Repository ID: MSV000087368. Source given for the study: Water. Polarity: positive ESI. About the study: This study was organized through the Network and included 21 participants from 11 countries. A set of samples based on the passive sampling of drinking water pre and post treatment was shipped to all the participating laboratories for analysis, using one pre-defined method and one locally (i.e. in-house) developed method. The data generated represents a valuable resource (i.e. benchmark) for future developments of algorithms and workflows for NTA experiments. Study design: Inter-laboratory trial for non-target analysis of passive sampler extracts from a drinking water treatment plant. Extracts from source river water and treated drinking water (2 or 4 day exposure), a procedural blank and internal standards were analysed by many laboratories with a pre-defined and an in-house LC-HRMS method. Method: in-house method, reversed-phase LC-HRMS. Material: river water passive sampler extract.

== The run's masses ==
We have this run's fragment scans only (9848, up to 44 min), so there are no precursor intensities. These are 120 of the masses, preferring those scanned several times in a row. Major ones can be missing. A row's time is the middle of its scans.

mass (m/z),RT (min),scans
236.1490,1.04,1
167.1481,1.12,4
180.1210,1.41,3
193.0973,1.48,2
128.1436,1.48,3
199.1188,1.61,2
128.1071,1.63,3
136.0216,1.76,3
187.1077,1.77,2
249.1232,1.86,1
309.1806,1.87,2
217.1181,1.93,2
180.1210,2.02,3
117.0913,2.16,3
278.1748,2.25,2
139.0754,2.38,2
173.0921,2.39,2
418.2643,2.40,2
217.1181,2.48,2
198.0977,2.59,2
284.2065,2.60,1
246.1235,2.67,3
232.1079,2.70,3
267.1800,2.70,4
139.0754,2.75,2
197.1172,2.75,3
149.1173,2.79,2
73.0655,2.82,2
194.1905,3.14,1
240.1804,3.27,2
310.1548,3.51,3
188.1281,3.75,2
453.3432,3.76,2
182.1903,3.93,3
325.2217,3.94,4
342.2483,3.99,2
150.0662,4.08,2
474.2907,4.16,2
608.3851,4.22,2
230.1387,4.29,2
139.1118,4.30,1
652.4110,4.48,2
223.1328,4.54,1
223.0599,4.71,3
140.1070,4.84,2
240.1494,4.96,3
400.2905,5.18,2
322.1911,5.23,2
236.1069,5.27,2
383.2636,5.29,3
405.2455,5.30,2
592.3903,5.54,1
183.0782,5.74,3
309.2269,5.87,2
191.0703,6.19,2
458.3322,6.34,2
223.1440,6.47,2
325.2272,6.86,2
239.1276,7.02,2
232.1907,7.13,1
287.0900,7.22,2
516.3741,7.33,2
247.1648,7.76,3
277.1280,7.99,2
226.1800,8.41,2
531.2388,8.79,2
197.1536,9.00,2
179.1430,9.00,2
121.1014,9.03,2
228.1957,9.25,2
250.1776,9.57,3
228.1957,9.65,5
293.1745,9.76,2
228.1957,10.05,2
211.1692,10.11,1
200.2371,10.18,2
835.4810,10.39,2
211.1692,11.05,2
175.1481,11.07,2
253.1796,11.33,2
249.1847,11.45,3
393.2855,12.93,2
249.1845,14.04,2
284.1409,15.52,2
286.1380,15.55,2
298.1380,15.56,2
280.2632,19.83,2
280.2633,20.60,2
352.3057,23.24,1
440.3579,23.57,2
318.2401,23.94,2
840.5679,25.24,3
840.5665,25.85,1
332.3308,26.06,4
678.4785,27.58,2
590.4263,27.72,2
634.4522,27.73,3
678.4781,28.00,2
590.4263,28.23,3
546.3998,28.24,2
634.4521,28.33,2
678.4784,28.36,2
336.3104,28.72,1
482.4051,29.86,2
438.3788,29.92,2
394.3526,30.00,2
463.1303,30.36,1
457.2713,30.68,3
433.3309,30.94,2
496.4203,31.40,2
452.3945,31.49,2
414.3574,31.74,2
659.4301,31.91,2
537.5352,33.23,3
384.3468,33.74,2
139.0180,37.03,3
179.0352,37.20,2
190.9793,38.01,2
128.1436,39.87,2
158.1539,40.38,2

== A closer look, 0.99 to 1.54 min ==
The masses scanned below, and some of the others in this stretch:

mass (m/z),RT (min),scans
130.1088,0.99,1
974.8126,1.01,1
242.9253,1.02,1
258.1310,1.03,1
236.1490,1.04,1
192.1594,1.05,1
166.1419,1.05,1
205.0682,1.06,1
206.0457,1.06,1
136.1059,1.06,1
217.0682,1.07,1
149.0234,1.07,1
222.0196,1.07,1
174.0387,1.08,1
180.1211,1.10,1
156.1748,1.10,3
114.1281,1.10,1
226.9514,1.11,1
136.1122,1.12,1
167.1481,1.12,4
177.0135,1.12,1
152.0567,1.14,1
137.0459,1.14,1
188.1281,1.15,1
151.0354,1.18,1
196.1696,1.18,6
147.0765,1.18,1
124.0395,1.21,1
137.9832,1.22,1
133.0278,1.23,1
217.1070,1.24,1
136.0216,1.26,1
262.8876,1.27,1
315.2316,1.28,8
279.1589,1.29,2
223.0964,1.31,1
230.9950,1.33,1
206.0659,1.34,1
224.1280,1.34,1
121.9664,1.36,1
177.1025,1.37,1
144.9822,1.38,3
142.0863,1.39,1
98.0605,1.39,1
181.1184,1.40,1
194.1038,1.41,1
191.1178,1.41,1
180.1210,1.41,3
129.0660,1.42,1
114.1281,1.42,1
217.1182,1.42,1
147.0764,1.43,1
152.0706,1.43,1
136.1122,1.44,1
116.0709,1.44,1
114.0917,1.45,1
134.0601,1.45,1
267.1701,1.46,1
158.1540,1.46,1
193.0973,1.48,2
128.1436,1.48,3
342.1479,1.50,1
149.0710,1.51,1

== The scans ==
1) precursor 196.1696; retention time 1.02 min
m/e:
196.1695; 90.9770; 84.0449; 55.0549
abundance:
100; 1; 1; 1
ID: C12H22NO+; most likely C12H21NO as [M+H]+. No structure assigned. (p = 0.90).
Assigned peaks: m/z 55.0549 C4H7+; m/z 84.0449 C4H6NO+; m/z 196.1695 precursor

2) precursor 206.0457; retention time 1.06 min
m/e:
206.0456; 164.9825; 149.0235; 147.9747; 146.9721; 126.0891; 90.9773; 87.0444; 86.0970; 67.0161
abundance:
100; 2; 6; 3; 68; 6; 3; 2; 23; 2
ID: Likely choline sulfate, C[N+](C)(C)CCOS(=O)(=O)[O-] (C5H13NO4S, [M+Na]+). (p = 0.80). Class: Organic sulfuric acids and derivatives.
Assigned peaks: m/z 86.0970 C5H12N+; m/z 126.0891 C5H13NNaO+ (piece *OCC[N+](C)(C)C); m/z 146.9721 C2H4NaO4S+ loss of C3H9N; m/z 206.0456 precursor
Candidates for C5H13NO4S [M+Na]+, with the chance of each: choline sulfate, C[N+](C)(C)CCOS(=O)(=O)[O-], p=0.80; none of these, p=0.20

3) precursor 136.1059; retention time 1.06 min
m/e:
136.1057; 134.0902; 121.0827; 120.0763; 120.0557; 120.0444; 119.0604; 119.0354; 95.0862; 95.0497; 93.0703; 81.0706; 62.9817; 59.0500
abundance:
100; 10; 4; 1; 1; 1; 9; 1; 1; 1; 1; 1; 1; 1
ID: No confident match or formula.

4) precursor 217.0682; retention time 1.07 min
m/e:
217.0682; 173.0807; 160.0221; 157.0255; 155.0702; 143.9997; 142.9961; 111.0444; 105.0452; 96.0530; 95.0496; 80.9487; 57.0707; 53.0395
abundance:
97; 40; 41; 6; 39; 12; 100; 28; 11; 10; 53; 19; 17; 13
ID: Ion formula probably C7H14NaO6+. This spectrum alone may not be enough to confirm it. (p = 0.73).
Assigned peaks: m/z 53.0395 C4H5+; m/z 57.0707 C4H9+; m/z 95.0496 C6H7O+; m/z 111.0444 C6H7O2+; m/z 142.9961 C3H4NaO5+ loss of C4H10O; m/z 217.0682 precursor

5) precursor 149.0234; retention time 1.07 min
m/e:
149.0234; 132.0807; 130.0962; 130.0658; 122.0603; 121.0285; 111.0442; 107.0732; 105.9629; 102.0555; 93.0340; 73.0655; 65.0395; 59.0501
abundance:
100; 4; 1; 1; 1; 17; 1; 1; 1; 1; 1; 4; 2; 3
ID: Ion formula C8H5O3+; adduct and structure open. (p = 1.00).
Assigned peaks: m/z 65.0395 C5H5+ loss of C3O3; m/z 93.0340 C6H5O+ loss of C2O2; m/z 121.0285 C7H5O2+ loss of CO; m/z 149.0234 precursor

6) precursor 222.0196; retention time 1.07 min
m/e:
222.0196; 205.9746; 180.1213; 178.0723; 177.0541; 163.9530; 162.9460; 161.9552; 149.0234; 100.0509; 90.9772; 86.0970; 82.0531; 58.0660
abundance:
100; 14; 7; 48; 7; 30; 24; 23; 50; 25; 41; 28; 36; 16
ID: Appears at about the same time as scan 2, and together they fit one molecule, C5H13NO4S, as [M+Na]+ there and [M+K]+ here. The ion is then C5H13KNO4S+.

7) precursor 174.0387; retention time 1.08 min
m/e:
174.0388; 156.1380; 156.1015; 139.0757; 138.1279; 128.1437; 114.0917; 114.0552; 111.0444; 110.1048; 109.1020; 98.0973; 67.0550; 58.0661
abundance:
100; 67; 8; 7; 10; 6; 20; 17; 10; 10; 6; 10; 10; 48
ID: Ion formula probably C5H5N5NaO+. Another ion of the same compound would help confirm this.

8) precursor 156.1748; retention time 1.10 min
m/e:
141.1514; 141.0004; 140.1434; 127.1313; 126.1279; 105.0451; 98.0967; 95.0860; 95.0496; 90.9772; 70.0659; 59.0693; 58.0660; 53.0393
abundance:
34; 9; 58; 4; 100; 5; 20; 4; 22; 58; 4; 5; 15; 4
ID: Ion formula C10H22N+; adduct and structure open. (p = 0.98).
Assigned peaks: m/z 58.0660 C3H8N+ loss of C7H14; m/z 70.0659 C4H8N+ loss of C6H14; m/z 98.0967 C6H12N+ loss of C4H10; m/z 126.1279 C8H16N+ loss of C2H6; m/z 140.1434 C9H18N+ loss of CH4

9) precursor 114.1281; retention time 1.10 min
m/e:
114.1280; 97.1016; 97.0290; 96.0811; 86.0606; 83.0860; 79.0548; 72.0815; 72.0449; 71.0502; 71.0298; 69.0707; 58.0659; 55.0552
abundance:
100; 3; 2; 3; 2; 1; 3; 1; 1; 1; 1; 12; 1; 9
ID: Ion formula C7H16N+; adduct and structure open. (p = 1.00).
Assigned peaks: m/z 55.0552 C4H7+ loss of C3H9N; m/z 58.0659 C3H8N+ loss of C4H8; m/z 69.0707 C5H9+ loss of C2H7N; m/z 72.0815 C4H10N+ loss of C3H6; m/z 83.0860 C6H11+ loss of CH5N; m/z 97.1016 C7H13+ loss of NH3; m/z 114.1280 precursor

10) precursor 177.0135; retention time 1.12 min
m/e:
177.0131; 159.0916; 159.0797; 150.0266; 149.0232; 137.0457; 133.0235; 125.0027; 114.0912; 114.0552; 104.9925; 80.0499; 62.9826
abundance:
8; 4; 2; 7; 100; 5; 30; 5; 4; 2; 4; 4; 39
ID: Mass differences fit CO2 to 133.0235.

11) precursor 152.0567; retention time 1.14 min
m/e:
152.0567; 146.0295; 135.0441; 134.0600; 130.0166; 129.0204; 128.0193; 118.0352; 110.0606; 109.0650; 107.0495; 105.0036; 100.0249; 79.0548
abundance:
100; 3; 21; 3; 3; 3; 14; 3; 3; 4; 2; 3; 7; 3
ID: Ion formula probably C5H6N5O+. This scan alone may not settle the call.

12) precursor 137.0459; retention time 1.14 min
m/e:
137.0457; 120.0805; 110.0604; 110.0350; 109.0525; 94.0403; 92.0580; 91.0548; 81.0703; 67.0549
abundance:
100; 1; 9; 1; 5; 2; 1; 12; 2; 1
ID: Ion formula probably C5H5N4O+. This spectrum alone may not be enough to confirm it.

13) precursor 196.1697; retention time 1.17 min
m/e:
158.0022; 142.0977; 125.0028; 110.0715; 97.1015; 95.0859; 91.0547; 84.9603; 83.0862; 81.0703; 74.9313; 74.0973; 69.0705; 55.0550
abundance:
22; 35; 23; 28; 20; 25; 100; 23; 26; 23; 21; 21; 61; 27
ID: Ion formula probably C12H22NO+. (p = 0.83).
Assigned peaks: m/z 55.0550 C4H7+; m/z 69.0705 C5H9+; m/z 74.0973 C4H12N+; m/z 81.0703 C6H9+; m/z 83.0862 C6H11+; m/z 91.0547 C7H7+; m/z 95.0859 C7H11+; m/z 97.1015 C7H13+ loss of C5H9NO

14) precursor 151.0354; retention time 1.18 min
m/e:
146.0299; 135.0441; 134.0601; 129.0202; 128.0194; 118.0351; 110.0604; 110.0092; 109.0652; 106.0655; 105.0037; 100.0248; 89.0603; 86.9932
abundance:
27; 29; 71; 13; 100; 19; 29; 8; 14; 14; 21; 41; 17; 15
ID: Probably not a sample metabolite as such: magnesium adduct ion, MgC5H7N2O2+. This scan alone may not settle the call. (p = 0.77)

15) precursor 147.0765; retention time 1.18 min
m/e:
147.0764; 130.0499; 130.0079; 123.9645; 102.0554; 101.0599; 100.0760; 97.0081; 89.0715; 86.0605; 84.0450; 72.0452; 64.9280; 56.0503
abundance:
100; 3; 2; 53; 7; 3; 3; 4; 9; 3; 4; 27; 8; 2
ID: Ion formula C5H11N2O3+; adduct and structure open.

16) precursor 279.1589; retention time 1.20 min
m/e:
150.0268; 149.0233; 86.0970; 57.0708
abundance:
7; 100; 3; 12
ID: C16H23O4+; most likely C16H22O4 as [M+H]+. No structure assigned. (p = 1.00). Class: Benzene and substituted derivatives.
Assigned peaks: m/z 57.0708 C4H9+; m/z 149.0233 C8H5O3+

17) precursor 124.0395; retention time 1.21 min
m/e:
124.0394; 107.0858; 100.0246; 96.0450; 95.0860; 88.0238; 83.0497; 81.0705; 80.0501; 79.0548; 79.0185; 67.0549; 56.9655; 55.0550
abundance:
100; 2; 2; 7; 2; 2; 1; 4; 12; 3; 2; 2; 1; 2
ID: Tentatively nicotinic acid, O=C(O)c1cccnc1 (C6H5NO2, [M+H]+). (p = 0.59). Class: Pyridines and derivatives.
Assigned peaks: m/z 79.0185 C5H3O+ loss of CH3NO; m/z 80.0501 C5H6N+ loss of CO2; m/z 96.0450 C5H6NO+ loss of CO; m/z 124.0394 precursor
Candidates for C6H5NO2 [M+H]+, with the chance of each: nicotinic acid, O=C(O)c1cccnc1, p=0.59; Isonicotinic acid, O=C(O)c1ccncc1, p=0.10; 1,4-dihydrofuro[3,4-b]pyrrol-6-one, O=C1OCc2cc[nH]c21, p=0.05; none of these, p=0.26

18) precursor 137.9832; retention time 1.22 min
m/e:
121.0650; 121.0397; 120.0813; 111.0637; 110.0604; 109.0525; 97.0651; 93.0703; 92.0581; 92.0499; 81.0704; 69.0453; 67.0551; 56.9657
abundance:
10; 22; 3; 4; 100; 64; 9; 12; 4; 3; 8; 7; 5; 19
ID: No annotation.

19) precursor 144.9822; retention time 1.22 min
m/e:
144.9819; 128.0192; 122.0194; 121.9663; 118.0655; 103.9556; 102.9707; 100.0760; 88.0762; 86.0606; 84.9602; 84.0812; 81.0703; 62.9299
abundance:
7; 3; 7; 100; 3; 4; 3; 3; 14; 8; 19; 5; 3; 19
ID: Probably not a sample metabolite as such: iron adduct ion, FeC3H7NO2+. (p = 0.97)

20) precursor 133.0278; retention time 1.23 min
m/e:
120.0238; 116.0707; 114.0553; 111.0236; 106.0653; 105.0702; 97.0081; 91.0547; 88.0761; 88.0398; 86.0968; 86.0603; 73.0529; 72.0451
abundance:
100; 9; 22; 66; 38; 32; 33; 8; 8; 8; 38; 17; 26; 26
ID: Low-mass fragments fit 86.0603 C4H8NO+.

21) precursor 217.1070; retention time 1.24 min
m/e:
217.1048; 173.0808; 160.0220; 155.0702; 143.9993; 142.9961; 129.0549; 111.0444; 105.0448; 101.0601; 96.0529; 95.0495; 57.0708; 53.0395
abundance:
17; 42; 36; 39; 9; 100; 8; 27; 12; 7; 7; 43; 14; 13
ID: Ion formula probably C10H17O5+. (p = 0.52).
Assigned peaks: m/z 53.0395 C4H5+; m/z 57.0708 C4H9+; m/z 95.0495 C6H7O+; m/z 101.0601 C5H9O2+; m/z 111.0444 C6H7O2+; m/z 129.0549 C6H9O3+ loss of C4H8O2; m/z 155.0702 C8H11O3+ loss of C2H6O2; m/z 173.0808 C8H13O4+ loss of C2H4O; m/z 217.1048 precursor

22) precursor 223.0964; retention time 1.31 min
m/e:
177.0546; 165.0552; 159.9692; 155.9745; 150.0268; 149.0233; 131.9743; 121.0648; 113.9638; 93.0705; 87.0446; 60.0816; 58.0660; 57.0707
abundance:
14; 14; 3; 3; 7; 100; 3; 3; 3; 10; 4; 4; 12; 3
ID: Likely Diethyl phthalate, CCOC(=O)c1ccccc1C(=O)OCC (C12H14O4, [M+H]+). (p = 0.89). Class: Benzene and substituted derivatives.
Assigned peaks: m/z 93.0705 C7H9+; m/z 149.0233 C8H5O3+ loss of C4H10O; m/z 165.0552 C9H9O3+ loss of C3H6O; m/z 177.0546 C10H9O3+ loss of C2H6O
Candidates for C12H14O4 [M+H]+, with the chance of each: Diethyl phthalate, CCOC(=O)c1ccccc1C(=O)OCC, p=0.89; none of these, p=0.11

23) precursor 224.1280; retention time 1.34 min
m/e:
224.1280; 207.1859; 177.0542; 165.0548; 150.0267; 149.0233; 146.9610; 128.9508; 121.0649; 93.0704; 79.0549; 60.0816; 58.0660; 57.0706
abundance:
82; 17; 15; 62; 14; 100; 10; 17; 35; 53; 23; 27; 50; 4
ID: Ion formula probably C12H18NO3+. (p = 0.55).
Assigned peaks: m/z 57.0706 C4H9+; m/z 58.0660 C3H8N+; m/z 60.0816 C3H10N+; m/z 79.0549 C6H7+; m/z 93.0704 C7H9+; m/z 121.0649 C8H9O+; m/z 165.0548 C9H9O3+ loss of C3H9N; m/z 224.1280 precursor

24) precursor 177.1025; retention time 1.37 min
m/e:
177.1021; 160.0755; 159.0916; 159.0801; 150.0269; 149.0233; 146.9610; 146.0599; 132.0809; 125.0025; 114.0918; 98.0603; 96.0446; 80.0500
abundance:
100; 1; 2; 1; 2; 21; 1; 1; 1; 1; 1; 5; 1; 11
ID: Likely cotinine, CN1C(=O)CCC1c1cccnc1 (C10H12N2O, [M+H]+).

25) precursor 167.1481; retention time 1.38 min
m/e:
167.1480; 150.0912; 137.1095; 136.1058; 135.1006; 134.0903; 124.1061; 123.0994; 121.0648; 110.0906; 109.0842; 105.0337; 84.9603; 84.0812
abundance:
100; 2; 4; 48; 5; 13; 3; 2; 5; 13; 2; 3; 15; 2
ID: Mass differences fit CH5N to 136.1058.

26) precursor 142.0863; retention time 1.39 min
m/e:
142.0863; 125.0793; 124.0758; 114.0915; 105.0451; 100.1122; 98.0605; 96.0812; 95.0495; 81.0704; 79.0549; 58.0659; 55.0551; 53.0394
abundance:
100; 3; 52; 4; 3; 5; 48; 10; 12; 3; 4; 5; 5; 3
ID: C7H12NO2+; most likely C7H11NO2 as [M+H]+. No structure assigned. (p = 0.75).
Assigned peaks: m/z 53.0394 C4H5+ loss of C3H7NO2; m/z 55.0551 C4H7+ loss of C3H5NO2; m/z 58.0659 C3H8N+ loss of C4H4O2; m/z 79.0549 C6H7+ loss of CH5NO2; m/z 81.0704 C6H9+ loss of CH3NO2; m/z 95.0495 C6H7O+ loss of CH5NO; m/z 96.0812 C6H10N+ loss of CH2O2; m/z 98.0605 C5H8NO+ loss of C2H4O; m/z 114.0915 C6H12NO+ loss of CO; m/z 124.0758 C7H10NO+ loss of H2O; m/z 142.0863 precursor

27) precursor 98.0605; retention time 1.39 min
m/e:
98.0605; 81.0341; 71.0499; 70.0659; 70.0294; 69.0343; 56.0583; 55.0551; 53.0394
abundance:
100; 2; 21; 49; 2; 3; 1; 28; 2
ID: Mass differences fit HCN to 71.0499, CO to 70.0659, HNCO to 55.0551.

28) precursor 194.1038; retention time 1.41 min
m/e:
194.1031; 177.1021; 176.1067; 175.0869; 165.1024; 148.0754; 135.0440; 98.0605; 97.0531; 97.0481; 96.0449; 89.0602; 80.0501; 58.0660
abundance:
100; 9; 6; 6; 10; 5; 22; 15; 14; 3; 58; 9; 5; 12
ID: Ion formula probably C8H12N5O+. This spectrum alone may not be enough to confirm it. (p = 0.65).
Assigned peaks: m/z 58.0660 C3H8N+; m/z 80.0501 C5H6N+; m/z 96.0449 C5H6NO+ loss of C3H6N4; m/z 98.0605 C5H8NO+ loss of C3H4N4; m/z 194.1031 precursor

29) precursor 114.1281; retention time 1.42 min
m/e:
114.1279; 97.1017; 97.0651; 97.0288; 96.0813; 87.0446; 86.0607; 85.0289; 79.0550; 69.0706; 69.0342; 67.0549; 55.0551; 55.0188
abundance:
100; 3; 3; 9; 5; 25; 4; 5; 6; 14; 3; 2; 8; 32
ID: Ion formula probably C7H16N+.

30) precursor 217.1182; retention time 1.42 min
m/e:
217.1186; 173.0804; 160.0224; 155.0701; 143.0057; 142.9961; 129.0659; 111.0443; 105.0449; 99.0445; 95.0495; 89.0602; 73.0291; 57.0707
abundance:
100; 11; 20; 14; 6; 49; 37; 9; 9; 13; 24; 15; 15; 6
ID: Low-mass fragments fit 155.0701 C8H11O3+, 129.0659 C5H9N2O2+, 111.0443 C6H7O2+, 99.0445 C5H7O2+, 95.0495 C6H7O+, 89.0602 C4H9O2+. Possible markers: 89.0602 (polyethylene glycol unit).

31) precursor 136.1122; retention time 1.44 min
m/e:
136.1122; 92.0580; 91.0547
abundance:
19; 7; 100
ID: Ion formula C9H14N+; adduct and structure open. (p = 1.00). Class: Benzene and substituted derivatives.
Assigned peaks: m/z 91.0547 C7H7+ loss of C2H7N; m/z 136.1122 precursor

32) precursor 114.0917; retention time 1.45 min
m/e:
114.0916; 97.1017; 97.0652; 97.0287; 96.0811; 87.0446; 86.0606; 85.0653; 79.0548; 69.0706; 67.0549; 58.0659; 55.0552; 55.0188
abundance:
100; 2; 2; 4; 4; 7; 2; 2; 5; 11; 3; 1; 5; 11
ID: C6H12NO+; most likely C6H11NO as [M+H]+. No structure assigned. (p = 0.76).
Assigned peaks: m/z 55.0188 C3H3O+ loss of C3H9N; m/z 55.0552 C4H7+ loss of C2H5NO; m/z 58.0659 C3H8N+ loss of C3H4O; m/z 67.0549 C5H7+ loss of CH5NO; m/z 69.0706 C5H9+ loss of CH3NO; m/z 79.0548 C6H7+ loss of H2O + NH3; m/z 85.0653 C5H9O+ loss of CH3N; m/z 86.0606 C4H8NO+ loss of C2H4; m/z 96.0811 C6H10N+ loss of H2O; m/z 97.0652 C6H9O+ loss of NH3; m/z 114.0916 precursor
Candidates, with the chance of each: Caprolactam, OC1=NCCCCC1 as [M+H]+, p=0.13; Aminocaproic acid, NCCCCCC(=O)O as [M+H-H2O]+, p=0.05; none of these, p=0.82

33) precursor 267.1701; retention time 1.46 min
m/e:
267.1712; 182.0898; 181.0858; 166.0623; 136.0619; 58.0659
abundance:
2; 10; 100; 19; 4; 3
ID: Tentatively Trimetazidine, COc1ccc(CN2CCNCC2)c(OC)c1OC (C14H22N2O3, [M+H]+). (p = 0.69). Class: Benzene and substituted derivatives.
Assigned peaks: m/z 166.0623 C9H10O3+•; m/z 181.0858 C10H13O3+ loss of C4H10N2; m/z 267.1712 precursor
Candidates for C14H22N2O3 [M+H]+, with the chance of each: Trimetazidine, COc1ccc(CN2CCNCC2)c(OC)c1OC, p=0.69; 1-[(3,4,5-trimethoxyphenyl)methyl]piperazine, COc1cc(CN2CCNCC2)cc(OC)c1OC, p=0.05; 1-[(2,3,5-trimethoxyphenyl)methyl]piperazine, COc1cc(CN2CCNCC2)c(OC)c(OC)c1, p=0.03; none of these, p=0.23

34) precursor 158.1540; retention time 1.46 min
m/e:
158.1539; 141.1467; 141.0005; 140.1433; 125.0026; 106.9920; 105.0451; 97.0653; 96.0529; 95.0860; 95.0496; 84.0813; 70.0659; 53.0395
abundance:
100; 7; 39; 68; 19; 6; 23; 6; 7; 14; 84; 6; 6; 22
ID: Ion formula probably C9H20NO+.

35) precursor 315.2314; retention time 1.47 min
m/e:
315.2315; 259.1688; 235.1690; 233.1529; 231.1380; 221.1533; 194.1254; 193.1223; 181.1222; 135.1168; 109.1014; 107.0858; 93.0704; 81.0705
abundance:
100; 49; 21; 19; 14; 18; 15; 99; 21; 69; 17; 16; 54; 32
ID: C21H31O2+; most likely C21H30O2 as [M+H]+. No structure assigned. (p = 0.95).
Assigned peaks: m/z 81.0705 C6H9+; m/z 93.0704 C7H9+; m/z 107.0858 C8H11+; m/z 109.1014 C8H13+; m/z 135.1168 C10H15+; m/z 181.1222 C11H17O2+; m/z 193.1223 C12H17O2+; m/z 221.1533 C14H21O2+ loss of C7H10; m/z 231.1380 C15H19O2+ loss of C6H12; m/z 233.1529 C15H21O2+ loss of C6H10; m/z 235.1690 C15H23O2+ loss of C6H8; m/z 259.1688 C17H23O2+ loss of C4H8; m/z 315.2315 precursor
Candidates for C21H30O2 [M+H]+, with the chance of each: delta9-Tetrahydrocannabinol, CCCCCc1cc(O)c2c(c1)OC(C)(C)C1CCC(C)=CC21, p=0.21; Cannabidiol, C=C(C)C1CCC(C)=CC1c1c(O)cc(CCCCC)cc1O, p=0.19; Isotetrahydrocannabinol, C=C(C)C1CCC2(C)CC1c1c(O)cc(CCCCC)cc1O2, p=0.04; C=C(C)C1CCC=C(C)C1c1c(O)cc(CCCCC)cc1O, p=0.04; CC=CC1CCC(C)=CC1c1c(O)cc(CCCCC)cc1O, p=0.04; none of these, p=0.48

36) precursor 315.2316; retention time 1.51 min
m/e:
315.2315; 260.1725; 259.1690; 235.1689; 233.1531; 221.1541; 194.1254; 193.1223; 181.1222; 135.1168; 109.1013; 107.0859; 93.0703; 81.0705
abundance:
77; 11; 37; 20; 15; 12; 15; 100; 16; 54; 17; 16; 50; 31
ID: C21H31O2+; most likely C21H30O2 as [M+H]+. No structure assigned. (p = 0.95).
Assigned peaks: m/z 81.0705 C6H9+; m/z 93.0703 C7H9+; m/z 107.0859 C8H11+; m/z 109.1013 C8H13+; m/z 135.1168 C10H15+; m/z 181.1222 C11H17O2+; m/z 193.1223 C12H17O2+; m/z 221.1541 C14H21O2+ loss of C7H10; m/z 233.1531 C15H21O2+ loss of C6H10; m/z 235.1689 C15H23O2+ loss of C6H8; m/z 259.1690 C17H23O2+ loss of C4H8; m/z 315.2315 precursor
Candidates for C21H30O2 [M+H]+, with the chance of each: delta9-Tetrahydrocannabinol, CCCCCc1cc(O)c2c(c1)OC(C)(C)C1CCC(C)=CC21, p=0.21; Cannabidiol, C=C(C)C1CCC(C)=CC1c1c(O)cc(CCCCC)cc1O, p=0.19; Isotetrahydrocannabinol, C=C(C)C1CCC2(C)CC1c1c(O)cc(CCCCC)cc1O2, p=0.04; C=C(C)C1CCC=C(C)C1c1c(O)cc(CCCCC)cc1O, p=0.04; CC=CC1CCC(C)=CC1c1c(O)cc(CCCCC)cc1O, p=0.04; none of these, p=0.48

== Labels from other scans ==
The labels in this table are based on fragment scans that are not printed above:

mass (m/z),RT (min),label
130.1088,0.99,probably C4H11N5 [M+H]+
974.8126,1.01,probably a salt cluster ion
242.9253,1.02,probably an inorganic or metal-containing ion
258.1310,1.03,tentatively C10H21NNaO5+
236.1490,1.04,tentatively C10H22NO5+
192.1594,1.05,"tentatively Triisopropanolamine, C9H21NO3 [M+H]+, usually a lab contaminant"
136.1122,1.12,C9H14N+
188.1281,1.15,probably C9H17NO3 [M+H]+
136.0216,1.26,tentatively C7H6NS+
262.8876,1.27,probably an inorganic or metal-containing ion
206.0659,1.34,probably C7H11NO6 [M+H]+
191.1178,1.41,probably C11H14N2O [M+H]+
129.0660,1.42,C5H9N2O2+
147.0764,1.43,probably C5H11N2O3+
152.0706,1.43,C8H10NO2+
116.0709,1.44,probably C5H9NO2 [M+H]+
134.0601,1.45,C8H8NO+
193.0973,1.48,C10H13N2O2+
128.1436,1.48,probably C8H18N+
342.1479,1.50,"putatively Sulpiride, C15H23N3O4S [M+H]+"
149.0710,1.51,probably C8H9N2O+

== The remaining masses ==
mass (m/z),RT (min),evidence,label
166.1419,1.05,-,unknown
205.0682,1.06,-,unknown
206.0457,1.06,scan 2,"likely choline sulfate, C5H13NO4S [M+Na]+"
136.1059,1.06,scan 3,unknown
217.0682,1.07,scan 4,tentatively C7H14NaO6+
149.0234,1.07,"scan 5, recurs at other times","C8H5O3+ (perhaps background, or a peak's tail)"
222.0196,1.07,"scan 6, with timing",probably [M+K]+ of the molecule that gives 206.0457 (likely choline sulfate)
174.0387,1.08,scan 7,tentatively C5H5N5NaO+
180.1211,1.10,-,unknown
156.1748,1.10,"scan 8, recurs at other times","C10H22N+ (perhaps background, or a peak's tail)"
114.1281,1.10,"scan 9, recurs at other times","C7H16N+ (perhaps background, or a peak's tail)"
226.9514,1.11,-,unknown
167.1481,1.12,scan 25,unknown
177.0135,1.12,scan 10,unknown
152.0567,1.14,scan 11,tentatively C5H6N5O+
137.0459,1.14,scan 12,tentatively C5H5N4O+
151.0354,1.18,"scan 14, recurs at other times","probably a magnesium adduct ion (perhaps background, or a peak's tail)"
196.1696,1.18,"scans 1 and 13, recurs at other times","probably C12H21NO [M+H]+ (perhaps background, or a peak's tail)"
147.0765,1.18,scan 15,probably C5H11N2O3+
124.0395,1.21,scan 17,"tentatively nicotinic acid, C6H5NO2 [M+H]+"
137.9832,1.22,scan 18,unknown
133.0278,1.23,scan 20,unknown
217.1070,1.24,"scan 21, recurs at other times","tentatively C10H17O5+ (perhaps background, or a peak's tail)"
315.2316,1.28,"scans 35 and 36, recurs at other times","probably C21H30O2 [M+H]+ (perhaps background, or a peak's tail)"
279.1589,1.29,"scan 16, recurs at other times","probably C16H22O4 [M+H]+ (perhaps background, or a peak's tail)"
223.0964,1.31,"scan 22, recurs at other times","likely Diethyl phthalate, C12H14O4 [M+H]+, usually a lab contaminant (perhaps background, or a peak's tail)"
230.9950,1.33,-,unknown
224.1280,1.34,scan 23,tentatively C12H18NO3+
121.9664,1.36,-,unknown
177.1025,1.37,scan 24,"likely cotinine, C10H12N2O [M+H]+"
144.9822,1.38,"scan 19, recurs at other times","probably an iron adduct ion (perhaps background, or a peak's tail)"
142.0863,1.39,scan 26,probably C7H11NO2 [M+H]+
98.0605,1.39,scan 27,unknown
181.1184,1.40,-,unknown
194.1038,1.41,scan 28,tentatively C8H12N5O+
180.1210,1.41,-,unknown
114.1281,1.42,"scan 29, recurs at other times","tentatively C7H16N+ (perhaps background, or a peak's tail)"
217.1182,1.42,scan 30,unknown
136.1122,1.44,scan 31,C9H14N+
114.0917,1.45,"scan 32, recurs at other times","probably C6H11NO [M+H]+ (perhaps background, or a peak's tail)"
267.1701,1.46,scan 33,"tentatively Trimetazidine, C14H22N2O3 [M+H]+"
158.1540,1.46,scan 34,tentatively C9H20NO+

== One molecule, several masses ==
- At 1.06 min, 2 masses probably come from one molecule, likely choline sulfate (C5H13NO4S): 206.0457 [M+Na]+ and 222.0196 [M+K]+.